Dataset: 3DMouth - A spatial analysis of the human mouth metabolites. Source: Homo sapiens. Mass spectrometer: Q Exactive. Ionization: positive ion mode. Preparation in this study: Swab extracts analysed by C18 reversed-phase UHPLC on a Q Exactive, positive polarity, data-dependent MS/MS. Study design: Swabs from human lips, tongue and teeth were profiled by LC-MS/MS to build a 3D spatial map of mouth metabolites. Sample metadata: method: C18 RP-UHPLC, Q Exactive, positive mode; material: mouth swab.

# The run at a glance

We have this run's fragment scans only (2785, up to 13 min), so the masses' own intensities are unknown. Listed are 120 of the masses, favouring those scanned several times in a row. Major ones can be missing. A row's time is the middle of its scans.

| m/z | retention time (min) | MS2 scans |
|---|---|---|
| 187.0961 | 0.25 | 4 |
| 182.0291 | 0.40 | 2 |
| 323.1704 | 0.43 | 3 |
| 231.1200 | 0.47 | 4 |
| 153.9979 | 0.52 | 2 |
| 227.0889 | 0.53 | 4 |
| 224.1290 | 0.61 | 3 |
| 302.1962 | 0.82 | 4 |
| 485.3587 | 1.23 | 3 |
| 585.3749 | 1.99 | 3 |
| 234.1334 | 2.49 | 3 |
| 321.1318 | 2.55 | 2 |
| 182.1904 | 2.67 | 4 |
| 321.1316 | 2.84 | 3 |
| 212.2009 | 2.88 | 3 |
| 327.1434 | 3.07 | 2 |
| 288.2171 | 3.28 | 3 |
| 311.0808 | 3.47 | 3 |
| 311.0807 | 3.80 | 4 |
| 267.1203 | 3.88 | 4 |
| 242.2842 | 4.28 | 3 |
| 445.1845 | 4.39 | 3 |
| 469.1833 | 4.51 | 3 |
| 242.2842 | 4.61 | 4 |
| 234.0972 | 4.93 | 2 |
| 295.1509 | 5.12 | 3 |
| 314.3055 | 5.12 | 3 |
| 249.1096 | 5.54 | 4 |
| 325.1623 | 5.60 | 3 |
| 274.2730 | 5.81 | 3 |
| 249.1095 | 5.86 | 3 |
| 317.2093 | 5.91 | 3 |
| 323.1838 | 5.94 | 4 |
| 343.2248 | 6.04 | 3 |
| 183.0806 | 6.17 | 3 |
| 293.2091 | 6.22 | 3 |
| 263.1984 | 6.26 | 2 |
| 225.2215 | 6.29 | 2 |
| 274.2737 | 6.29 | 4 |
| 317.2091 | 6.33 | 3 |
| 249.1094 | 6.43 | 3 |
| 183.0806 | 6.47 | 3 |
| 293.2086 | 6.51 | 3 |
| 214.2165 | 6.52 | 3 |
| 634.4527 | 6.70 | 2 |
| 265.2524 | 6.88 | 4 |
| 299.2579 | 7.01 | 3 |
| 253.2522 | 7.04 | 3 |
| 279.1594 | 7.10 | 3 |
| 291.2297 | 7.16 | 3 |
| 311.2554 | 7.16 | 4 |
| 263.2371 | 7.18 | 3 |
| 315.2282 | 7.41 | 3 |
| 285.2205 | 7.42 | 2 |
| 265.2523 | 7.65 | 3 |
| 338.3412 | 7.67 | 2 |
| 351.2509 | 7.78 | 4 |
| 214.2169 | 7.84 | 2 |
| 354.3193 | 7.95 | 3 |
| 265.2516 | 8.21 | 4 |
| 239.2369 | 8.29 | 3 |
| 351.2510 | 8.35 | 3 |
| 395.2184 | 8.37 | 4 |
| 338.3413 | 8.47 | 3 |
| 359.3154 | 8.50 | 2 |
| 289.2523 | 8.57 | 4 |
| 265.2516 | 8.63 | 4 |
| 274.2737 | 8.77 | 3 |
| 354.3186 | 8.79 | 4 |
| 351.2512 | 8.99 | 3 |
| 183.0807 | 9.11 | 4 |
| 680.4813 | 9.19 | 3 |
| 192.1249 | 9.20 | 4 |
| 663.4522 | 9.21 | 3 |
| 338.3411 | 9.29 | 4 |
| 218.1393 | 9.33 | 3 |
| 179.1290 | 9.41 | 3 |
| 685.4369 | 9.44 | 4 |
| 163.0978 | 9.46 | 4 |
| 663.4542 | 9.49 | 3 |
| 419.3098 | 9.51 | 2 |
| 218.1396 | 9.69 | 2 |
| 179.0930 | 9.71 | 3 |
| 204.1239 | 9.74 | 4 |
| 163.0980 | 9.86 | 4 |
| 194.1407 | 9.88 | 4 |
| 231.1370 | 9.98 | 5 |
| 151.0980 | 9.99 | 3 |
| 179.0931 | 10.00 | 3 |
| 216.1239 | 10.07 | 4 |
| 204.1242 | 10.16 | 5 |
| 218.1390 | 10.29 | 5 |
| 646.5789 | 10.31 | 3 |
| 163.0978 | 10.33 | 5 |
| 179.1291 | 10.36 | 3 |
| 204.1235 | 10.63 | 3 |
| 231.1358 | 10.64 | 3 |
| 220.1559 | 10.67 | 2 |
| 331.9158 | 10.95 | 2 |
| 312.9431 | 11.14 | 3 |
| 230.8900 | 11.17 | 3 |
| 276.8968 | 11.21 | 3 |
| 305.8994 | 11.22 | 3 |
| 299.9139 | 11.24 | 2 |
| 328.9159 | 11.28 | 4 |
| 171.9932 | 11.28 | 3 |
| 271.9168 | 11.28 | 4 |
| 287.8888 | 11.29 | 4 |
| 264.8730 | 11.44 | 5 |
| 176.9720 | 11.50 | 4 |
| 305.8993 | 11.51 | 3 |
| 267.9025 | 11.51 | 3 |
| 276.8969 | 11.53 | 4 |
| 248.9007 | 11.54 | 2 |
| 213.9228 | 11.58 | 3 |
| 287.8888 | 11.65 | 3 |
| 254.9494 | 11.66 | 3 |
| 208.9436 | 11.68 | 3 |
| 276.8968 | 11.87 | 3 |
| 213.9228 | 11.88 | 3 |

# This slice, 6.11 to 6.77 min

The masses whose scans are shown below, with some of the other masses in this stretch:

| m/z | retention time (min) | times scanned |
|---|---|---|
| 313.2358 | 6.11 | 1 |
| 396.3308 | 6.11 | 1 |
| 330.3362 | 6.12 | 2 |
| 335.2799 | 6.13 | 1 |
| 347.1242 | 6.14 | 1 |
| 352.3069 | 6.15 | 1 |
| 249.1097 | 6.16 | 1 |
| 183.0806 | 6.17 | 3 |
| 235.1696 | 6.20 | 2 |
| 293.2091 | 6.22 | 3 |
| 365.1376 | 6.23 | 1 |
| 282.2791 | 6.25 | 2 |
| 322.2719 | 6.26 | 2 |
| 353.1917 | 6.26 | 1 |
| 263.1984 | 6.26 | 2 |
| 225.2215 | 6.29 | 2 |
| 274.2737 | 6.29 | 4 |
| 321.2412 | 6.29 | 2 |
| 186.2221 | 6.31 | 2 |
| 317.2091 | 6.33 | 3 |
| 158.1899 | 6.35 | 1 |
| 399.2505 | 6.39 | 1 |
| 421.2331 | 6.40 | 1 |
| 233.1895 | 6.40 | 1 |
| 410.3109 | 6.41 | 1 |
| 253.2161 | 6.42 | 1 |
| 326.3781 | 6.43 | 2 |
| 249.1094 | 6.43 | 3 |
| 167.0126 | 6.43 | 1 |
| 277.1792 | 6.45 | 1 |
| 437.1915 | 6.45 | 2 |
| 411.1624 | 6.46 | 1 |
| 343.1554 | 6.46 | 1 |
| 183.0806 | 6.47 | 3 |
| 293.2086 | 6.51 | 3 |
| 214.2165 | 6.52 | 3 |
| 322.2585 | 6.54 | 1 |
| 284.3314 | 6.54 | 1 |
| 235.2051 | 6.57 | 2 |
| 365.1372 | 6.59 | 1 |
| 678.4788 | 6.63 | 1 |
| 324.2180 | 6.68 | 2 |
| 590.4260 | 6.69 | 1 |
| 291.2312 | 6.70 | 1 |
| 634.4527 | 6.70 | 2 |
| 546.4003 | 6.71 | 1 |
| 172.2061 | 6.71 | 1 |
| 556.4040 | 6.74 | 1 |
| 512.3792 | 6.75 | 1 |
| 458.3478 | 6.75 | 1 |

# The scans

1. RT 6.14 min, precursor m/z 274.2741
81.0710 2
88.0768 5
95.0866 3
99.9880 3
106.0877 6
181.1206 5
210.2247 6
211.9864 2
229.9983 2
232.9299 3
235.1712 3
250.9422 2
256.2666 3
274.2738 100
Composition C16H36NO2+; not identified further.

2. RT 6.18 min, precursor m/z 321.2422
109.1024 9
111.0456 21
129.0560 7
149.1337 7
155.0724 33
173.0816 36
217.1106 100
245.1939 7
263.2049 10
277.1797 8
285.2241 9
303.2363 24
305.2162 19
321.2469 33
Composition C20H33O3+; not identified further. A better scan would help confirm this. Some main peaks are unassigned, so the spectrum may be mixed.

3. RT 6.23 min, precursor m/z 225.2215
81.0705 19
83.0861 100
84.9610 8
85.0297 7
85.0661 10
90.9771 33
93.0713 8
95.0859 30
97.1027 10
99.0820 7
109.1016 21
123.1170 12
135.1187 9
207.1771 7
Assigned product ions: 123.1170 C9H15+, 109.1016 C8H13+, 95.0859 C7H11+, 85.0661 C5H9O+, 83.0861 C6H11+, 81.0705 C6H9+. Likely formula C15H28O ([M+H]+, ion C15H29O+). Estimated probability 0.73.
Possible structures for C15H28O [M+H]+ (probability): 0.08 Cyclopentadecanone, O=C1CCCCCCCCCCCCCC1; 0.03 Pentadec-8-en-2-one, CCCCCCC=CCCCCCC(C)=O; 0.89 other

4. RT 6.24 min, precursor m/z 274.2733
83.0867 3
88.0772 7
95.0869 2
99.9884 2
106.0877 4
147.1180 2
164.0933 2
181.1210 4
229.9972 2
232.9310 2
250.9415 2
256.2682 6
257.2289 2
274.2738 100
Fragment formulas: 106.0877 C4H12NO2+, 95.0869 C7H11+, 88.0772 C4H10NO+, 83.0867 C6H11+. Best ion formula, uncertain: C16H36NO2+.

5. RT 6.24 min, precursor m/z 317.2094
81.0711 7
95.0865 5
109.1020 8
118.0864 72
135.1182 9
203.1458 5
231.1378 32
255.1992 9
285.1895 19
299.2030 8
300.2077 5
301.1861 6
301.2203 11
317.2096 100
Best ion formula, uncertain: C18H30NaO3+. Another ion of the same compound would help confirm this.

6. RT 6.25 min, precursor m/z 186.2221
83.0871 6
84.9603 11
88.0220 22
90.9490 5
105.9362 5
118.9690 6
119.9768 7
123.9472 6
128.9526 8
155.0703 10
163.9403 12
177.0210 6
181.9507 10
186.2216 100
Best ion formula, uncertain: C12H28N+. Possibly formed in the source.

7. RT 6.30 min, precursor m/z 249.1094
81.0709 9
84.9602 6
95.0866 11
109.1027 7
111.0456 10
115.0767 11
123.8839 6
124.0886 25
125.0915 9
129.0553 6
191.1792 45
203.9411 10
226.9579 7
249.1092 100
Assigned ions: 115.0767 C6H11O2+, 111.0456 C6H7O2+, 95.0866 C7H11+. Best ion formula, uncertain: C12H18NaO4+.

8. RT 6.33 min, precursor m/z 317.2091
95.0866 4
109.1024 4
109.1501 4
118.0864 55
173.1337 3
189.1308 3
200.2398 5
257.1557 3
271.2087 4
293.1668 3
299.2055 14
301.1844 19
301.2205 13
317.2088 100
Composition C18H30NaO3+; not identified further. Another ion of the same compound would help confirm this.

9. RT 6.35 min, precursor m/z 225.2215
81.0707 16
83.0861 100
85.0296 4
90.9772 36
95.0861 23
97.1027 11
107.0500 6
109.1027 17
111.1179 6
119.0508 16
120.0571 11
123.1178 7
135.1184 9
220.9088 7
Likely formula C15H28O ([M+H]+, ion C15H29O+). Estimated probability 0.71.
Possible structures for C15H28O [M+H]+ (probability): 0.08 Cyclopentadecanone, O=C1CCCCCCCCCCCCCC1; 0.03 Pentadec-8-en-2-one, CCCCCCC=CCCCCCC(C)=O; 0.89 other

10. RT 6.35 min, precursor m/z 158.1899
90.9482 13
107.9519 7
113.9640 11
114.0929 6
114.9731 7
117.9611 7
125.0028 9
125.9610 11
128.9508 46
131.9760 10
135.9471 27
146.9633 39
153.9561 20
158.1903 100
Best ion formula, uncertain: C10H24N+. The call may need more than this one scan. Some main peaks are unassigned, so the spectrum may be mixed.

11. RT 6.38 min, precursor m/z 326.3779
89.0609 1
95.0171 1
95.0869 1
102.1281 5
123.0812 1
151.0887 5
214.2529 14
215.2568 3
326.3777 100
Assigned product ions: 214.2529 C14H32N+, 102.1281 C6H16N+. Best ion formula, uncertain: C22H48N+. Estimated probability 0.77.

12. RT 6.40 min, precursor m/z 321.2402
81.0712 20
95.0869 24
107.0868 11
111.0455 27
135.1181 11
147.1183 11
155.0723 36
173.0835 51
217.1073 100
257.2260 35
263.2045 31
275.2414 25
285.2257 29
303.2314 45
Losses from the precursor: H2O to 303.2314, CH2O2 + H2O to 257.2260. Fragments with one fitting formula: 111.0455 C6H7O2+, 107.0868 C8H11+, 95.0869 C7H11+, 81.0712 C6H9+. Ranked ion formulas (unconfirmed): C15H33N2O5+, score 0.46. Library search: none.

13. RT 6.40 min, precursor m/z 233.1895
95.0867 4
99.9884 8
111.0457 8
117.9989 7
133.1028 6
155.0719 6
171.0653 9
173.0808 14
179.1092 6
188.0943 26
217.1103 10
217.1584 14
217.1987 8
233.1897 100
Best ion formula, uncertain: C16H25O+. A better scan would help confirm this.

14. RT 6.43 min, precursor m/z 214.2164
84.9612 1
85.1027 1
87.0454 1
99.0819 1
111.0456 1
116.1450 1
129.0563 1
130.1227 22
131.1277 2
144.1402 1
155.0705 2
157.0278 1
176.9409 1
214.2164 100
Best ion formula, uncertain: C13H28NO+. A better scan would help confirm this. Estimated probability 0.89.

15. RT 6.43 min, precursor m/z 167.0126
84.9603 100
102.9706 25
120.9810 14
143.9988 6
Likely calcium adduct ion: CaC5H7N2O2+. Estimated probability 0.89.

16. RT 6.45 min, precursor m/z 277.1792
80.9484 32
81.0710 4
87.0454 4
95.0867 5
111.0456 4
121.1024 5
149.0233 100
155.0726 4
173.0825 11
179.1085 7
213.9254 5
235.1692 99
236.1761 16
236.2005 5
Losses from the precursor: C2H2O to 235.1692. Fragments with one fitting formula: 95.0867 C7H11+. Formula: undetermined. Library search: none.

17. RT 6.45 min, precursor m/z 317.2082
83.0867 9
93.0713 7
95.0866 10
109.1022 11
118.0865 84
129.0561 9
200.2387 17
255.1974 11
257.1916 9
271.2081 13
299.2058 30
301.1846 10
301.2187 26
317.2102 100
Composition C18H30NaO3+; not identified further. Another ion of the same compound would help confirm this. Some main peaks are unassigned, so the spectrum may be mixed.

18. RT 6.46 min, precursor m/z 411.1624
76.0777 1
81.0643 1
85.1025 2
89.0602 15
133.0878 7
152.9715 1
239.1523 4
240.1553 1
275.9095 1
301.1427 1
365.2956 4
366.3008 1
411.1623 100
Tentatively 1,4,7,14,17-pentaoxacyclotricosane-8,13,18,23-tetrone, O=C1CCCCC(=O)OCCOC(=O)CCCCC(=O)OCCOCCO1 or a related isomer (C18H28O9, [M+Na]+). Another ion of the same compound would help confirm this. Estimated probability 0.50.

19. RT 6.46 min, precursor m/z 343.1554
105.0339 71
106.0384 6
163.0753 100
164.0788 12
Fragments: 163.0753 C10H11O2+, 105.0339 C7H5O+. [M+H]+ of C20H22O5; best candidate, uncertain: Di(propylene glycol) dibenzoate, CC(COCC(C)OC(=O)c1ccccc1)OC(=O)c1ccccc1. Estimated probability 0.61. Class: Benzene and substituted derivatives.
Possible structures for C20H22O5 [M+H]+ (probability): 0.61 Di(propylene glycol) dibenzoate, CC(COCC(C)OC(=O)c1ccccc1)OC(=O)c1ccccc1; 0.11 2-(2-benzoyloxypropoxy)propyl benzoate, CC(COC(=O)c1ccccc1)OCC(C)OC(=O)c1ccccc1; 0.10 3-(3-benzoyloxypropoxy)propyl benzoate, O=C(OCCCOCCCOC(=O)c1ccccc1)c1ccccc1; 0.09 2-(1-benzoyloxypropan-2-yloxy)propyl benzoate, CC(COC(=O)c1ccccc1)OC(C)COC(=O)c1ccccc1; 0.09 other

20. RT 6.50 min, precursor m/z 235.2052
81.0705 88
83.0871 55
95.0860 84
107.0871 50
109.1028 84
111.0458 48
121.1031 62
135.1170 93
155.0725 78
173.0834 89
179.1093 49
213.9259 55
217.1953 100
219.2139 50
Losses from the precursor: H2O to 217.1953. Fragments with one fitting formula: 135.1170 C10H15+, 95.0860 C7H11+, 83.0871 C6H11+, 81.0705 C6H9+. Formula: undetermined. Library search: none.

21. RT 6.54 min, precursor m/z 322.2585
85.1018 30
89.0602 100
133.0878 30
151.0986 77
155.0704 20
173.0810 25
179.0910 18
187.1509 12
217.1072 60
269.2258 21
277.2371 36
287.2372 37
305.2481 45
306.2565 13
Losses from the precursor: CH3NO to 277.2371. Likely formula C16H32O5 ([M+NH4]+, ion C16H36NO5+).

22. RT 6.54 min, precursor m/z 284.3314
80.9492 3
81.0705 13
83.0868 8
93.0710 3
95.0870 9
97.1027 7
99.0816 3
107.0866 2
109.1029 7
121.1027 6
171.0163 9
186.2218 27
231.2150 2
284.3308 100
Best ion formula, uncertain: C19H42N+. A better scan would help confirm this.

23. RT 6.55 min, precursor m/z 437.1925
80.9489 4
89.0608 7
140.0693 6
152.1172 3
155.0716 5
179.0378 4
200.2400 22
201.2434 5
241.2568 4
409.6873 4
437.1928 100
Fragments with one fitting formula: 155.0716 C8H11O3+, 89.0608 C4H9O2+. Possible markers: 89.0608 (polyethylene glycol unit). Formula: undetermined. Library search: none.

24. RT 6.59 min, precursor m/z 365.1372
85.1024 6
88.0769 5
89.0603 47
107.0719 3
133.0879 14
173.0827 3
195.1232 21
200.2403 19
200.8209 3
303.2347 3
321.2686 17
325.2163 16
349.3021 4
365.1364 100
Composition C20H22NaO5+; not identified further. Another ion of the same compound would help confirm this.

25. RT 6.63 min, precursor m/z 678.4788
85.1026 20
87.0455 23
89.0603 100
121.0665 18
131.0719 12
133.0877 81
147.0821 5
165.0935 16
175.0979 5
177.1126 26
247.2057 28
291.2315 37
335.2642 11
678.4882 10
Assigned ions: 291.2315 C19H31O2+, 247.2057 C17H27O+, 177.1126 C8H17O4+, 133.0877 C6H13O3+, 89.0603 C4H9O2+, 87.0455 C4H7O2+. Tentatively CCCCCCCCCc1ccc(OCCOCCOCCOCCOCCOCCOCCOCCOCCOCCO)cc1 or a related isomer (C35H64O11, [M+NH4]+). Estimated probability 0.52.
Possible structures for C35H64O11 [M+NH4]+ (probability): 0.18 CCCCCCCCCc1ccc(OCCOCCOCCOCCOCCOCCOCCOCCOCCOCCO)cc1; 0.14 CCCCCCC(C)(C)c1ccc(OCCOCCOCCOCCOCCOCCOCCOCCOCCOCCO)cc1; 0.06 CC(C)CC(C)CC(C)c1ccc(OCCOCCOCCOCCOCCOCCOCCOCCOCCOCCO)cc1; 0.62 other

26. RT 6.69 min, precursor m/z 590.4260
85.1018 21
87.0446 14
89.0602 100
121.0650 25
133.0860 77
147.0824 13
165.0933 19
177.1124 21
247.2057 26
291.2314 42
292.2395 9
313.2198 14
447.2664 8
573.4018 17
Losses from the precursor: NH3 to 573.4018. Tentatively CCCCCCCCCc1ccc(OCCOCCOCCOCCOCCOCCOCCOCCO)cc1 or a related isomer (C31H56O9, [M+NH4]+). Estimated probability 0.52. Class: Phenol ethers.
Possible structures for C31H56O9 [M+NH4]+ (probability): 0.30 CCCCCCCCCc1ccc(OCCOCCOCCOCCOCCOCCOCCOCCO)cc1; 0.20 CCCCCCC(C)(C)c1ccc(OCCOCCOCCOCCOCCOCCOCCOCCO)cc1; 0.50 other

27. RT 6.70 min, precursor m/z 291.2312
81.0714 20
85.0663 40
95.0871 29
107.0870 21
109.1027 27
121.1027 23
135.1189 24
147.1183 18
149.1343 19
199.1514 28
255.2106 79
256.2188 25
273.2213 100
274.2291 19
Peaks explained: 273.2213 C19H29O+, 255.2106 C19H27+. Formula C19H30O2, ion [M+H]+. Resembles Androsterone (CC12CCC3C(CCC4CC(O)CCC43C)C1CCC2=O) but not peak for peak; possibly an isomer. Alternative with the same formula: Dihydrotestosterone (CC12CCC3C(CCC4CC(=O)CCC43C)C1CCC2O). Compound class: Lipids and lipid-like molecules > Steroids and steroid derivatives.

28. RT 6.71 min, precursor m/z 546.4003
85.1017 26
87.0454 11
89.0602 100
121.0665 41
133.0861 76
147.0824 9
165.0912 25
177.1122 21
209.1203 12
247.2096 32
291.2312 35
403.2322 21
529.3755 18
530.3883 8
Losses from the precursor: NH3 to 529.3755. Fragment formulas: 291.2312 C19H31O2+, 121.0665 C8H9O+, 85.1017 C6H13+. Tentatively CCCCCCCCCc1ccc(OCCOCCOCCOCCOCCOCCOCCO)cc1 or a related isomer (C29H52O8, [M+NH4]+). Estimated probability 0.52. Class: Benzene and substituted derivatives.
Possible structures for C29H52O8 [M+NH4]+ (probability): 0.22 CCCCCCCCCc1ccc(OCCOCCOCCOCCOCCOCCOCCO)cc1; 0.18 CCCCCCC(C)(C)c1ccc(OCCOCCOCCOCCOCCOCCOCCO)cc1; 0.60 other

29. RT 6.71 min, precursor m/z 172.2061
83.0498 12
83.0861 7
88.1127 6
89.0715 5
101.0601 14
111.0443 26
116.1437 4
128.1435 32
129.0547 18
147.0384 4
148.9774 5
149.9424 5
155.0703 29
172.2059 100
Losses from the precursor: C4H8 to 116.1437. Best ion formula, uncertain: C11H26N+. The call may need more than this one scan.

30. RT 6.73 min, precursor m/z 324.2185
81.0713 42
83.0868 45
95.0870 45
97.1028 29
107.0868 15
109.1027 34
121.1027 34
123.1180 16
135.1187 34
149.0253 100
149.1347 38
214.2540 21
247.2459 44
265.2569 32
Fragment formulas: 95.0870 C7H11+, 83.0868 C6H11+, 81.0713 C6H9+. Best ion formula, uncertain: C18H30NO4+.

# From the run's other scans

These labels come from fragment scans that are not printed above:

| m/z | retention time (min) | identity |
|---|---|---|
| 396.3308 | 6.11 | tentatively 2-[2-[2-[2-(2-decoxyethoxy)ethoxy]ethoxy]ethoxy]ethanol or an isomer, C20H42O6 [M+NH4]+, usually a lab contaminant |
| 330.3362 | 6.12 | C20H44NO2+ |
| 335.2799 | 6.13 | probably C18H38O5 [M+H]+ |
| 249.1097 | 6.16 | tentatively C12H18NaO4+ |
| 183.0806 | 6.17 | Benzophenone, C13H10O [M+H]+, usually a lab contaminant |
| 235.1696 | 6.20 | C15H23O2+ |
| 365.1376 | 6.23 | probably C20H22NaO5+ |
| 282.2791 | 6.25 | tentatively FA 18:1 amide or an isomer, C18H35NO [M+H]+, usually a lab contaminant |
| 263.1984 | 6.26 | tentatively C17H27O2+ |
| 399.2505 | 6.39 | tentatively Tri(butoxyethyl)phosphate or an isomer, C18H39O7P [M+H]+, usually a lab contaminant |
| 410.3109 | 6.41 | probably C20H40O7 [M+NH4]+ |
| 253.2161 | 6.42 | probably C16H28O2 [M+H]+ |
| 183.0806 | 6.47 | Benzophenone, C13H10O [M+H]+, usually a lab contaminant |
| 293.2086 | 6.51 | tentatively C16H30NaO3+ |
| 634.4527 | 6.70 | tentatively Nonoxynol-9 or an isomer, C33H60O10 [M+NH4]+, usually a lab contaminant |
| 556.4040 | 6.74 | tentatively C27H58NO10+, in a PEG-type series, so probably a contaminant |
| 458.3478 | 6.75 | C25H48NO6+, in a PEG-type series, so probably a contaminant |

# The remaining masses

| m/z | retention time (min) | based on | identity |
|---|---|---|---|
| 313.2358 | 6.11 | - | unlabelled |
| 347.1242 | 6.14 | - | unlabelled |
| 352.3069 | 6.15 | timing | probably [M+NH4]+ of the molecule that gives 335.2799 (C18H38O5) |
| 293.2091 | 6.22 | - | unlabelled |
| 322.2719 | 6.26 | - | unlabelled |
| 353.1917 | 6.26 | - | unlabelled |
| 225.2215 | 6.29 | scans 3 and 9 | probably C15H28O [M+H]+ |
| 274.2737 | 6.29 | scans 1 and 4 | probably C16H36NO2+ |
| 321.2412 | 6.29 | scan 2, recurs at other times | probably C20H33O3+ (the spectrum may be mixed) (perhaps background, or a peak's tail) |
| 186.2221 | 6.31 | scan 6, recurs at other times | tentatively C12H28N+ (perhaps background, or a peak's tail) |
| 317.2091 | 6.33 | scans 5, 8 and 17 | tentatively C18H30NaO3+ |
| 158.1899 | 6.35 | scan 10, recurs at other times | tentatively C10H24N+ (the spectrum may be mixed) (perhaps background, or a peak's tail) |
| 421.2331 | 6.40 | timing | probably [M+Na]+ of the molecule that gives 399.2505 (tentatively Tri(butoxyethyl)phosphate or an isomer), usually a lab contaminant |
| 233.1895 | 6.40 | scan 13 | tentatively C16H25O+ |
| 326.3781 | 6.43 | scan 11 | tentatively C22H48N+ |
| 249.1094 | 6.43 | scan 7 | tentatively C12H18NaO4+ |
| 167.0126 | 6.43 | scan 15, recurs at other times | probably a calcium adduct ion (perhaps background, or a peak's tail) |
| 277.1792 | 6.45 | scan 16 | unlabelled |
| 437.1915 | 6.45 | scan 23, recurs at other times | unlabelled (perhaps background, or a peak's tail) |
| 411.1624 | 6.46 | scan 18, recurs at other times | tentatively 1,4,7,14,17-pentaoxacyclotricosane-8,13,18,23-tetrone or an isomer, C18H28O9 [M+Na]+, usually a lab contaminant (perhaps background, or a peak's tail) |
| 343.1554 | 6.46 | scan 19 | tentatively Di(propylene glycol) dibenzoate, C20H22O5 [M+H]+, usually a lab contaminant |
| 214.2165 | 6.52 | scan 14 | tentatively C13H28NO+ |
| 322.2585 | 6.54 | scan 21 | probably C16H32O5 [M+NH4]+ |
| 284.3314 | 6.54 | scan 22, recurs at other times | tentatively C19H42N+ (perhaps background, or a peak's tail) |
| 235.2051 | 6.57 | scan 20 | unlabelled |
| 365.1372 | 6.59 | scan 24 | probably C20H22NaO5+ |
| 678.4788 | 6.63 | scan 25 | tentatively CCCCCCCCCc1ccc(OCCOCCOCCOCCOCCOCCOCCOCCOCCOCCO)cc1 or an isomer, C35H64O11 [M+NH4]+, usually a lab contaminant |
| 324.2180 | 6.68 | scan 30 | tentatively C18H30NO4+ |
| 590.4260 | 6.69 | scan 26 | tentatively CCCCCCCCCc1ccc(OCCOCCOCCOCCOCCOCCOCCOCCO)cc1 or an isomer, C31H56O9 [M+NH4]+, usually a lab contaminant |
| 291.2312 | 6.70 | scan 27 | tentatively Androsterone or an isomer, C19H30O2 [M+H]+ |
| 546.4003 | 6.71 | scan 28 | tentatively CCCCCCCCCc1ccc(OCCOCCOCCOCCOCCOCCOCCO)cc1 or an isomer, C29H52O8 [M+NH4]+, usually a lab contaminant |
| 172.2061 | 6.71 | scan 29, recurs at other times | tentatively C11H26N+ (perhaps background, or a peak's tail) |
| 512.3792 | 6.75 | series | probably an ethoxylated polymer, one of a series 44.026 Da apart in neutral mass |

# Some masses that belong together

- At 6.13 min, 2 masses probably come from one molecule, C18H38O5: 335.2799 [M+H]+ and 352.3069 [M+NH4]+.
- At 6.39 min, 2 masses probably come from one molecule, tentatively Tri(butoxyethyl)phosphate or an isomer (C18H39O7P), usually a lab contaminant: 399.2505 [M+H]+ and 421.2331 [M+Na]+.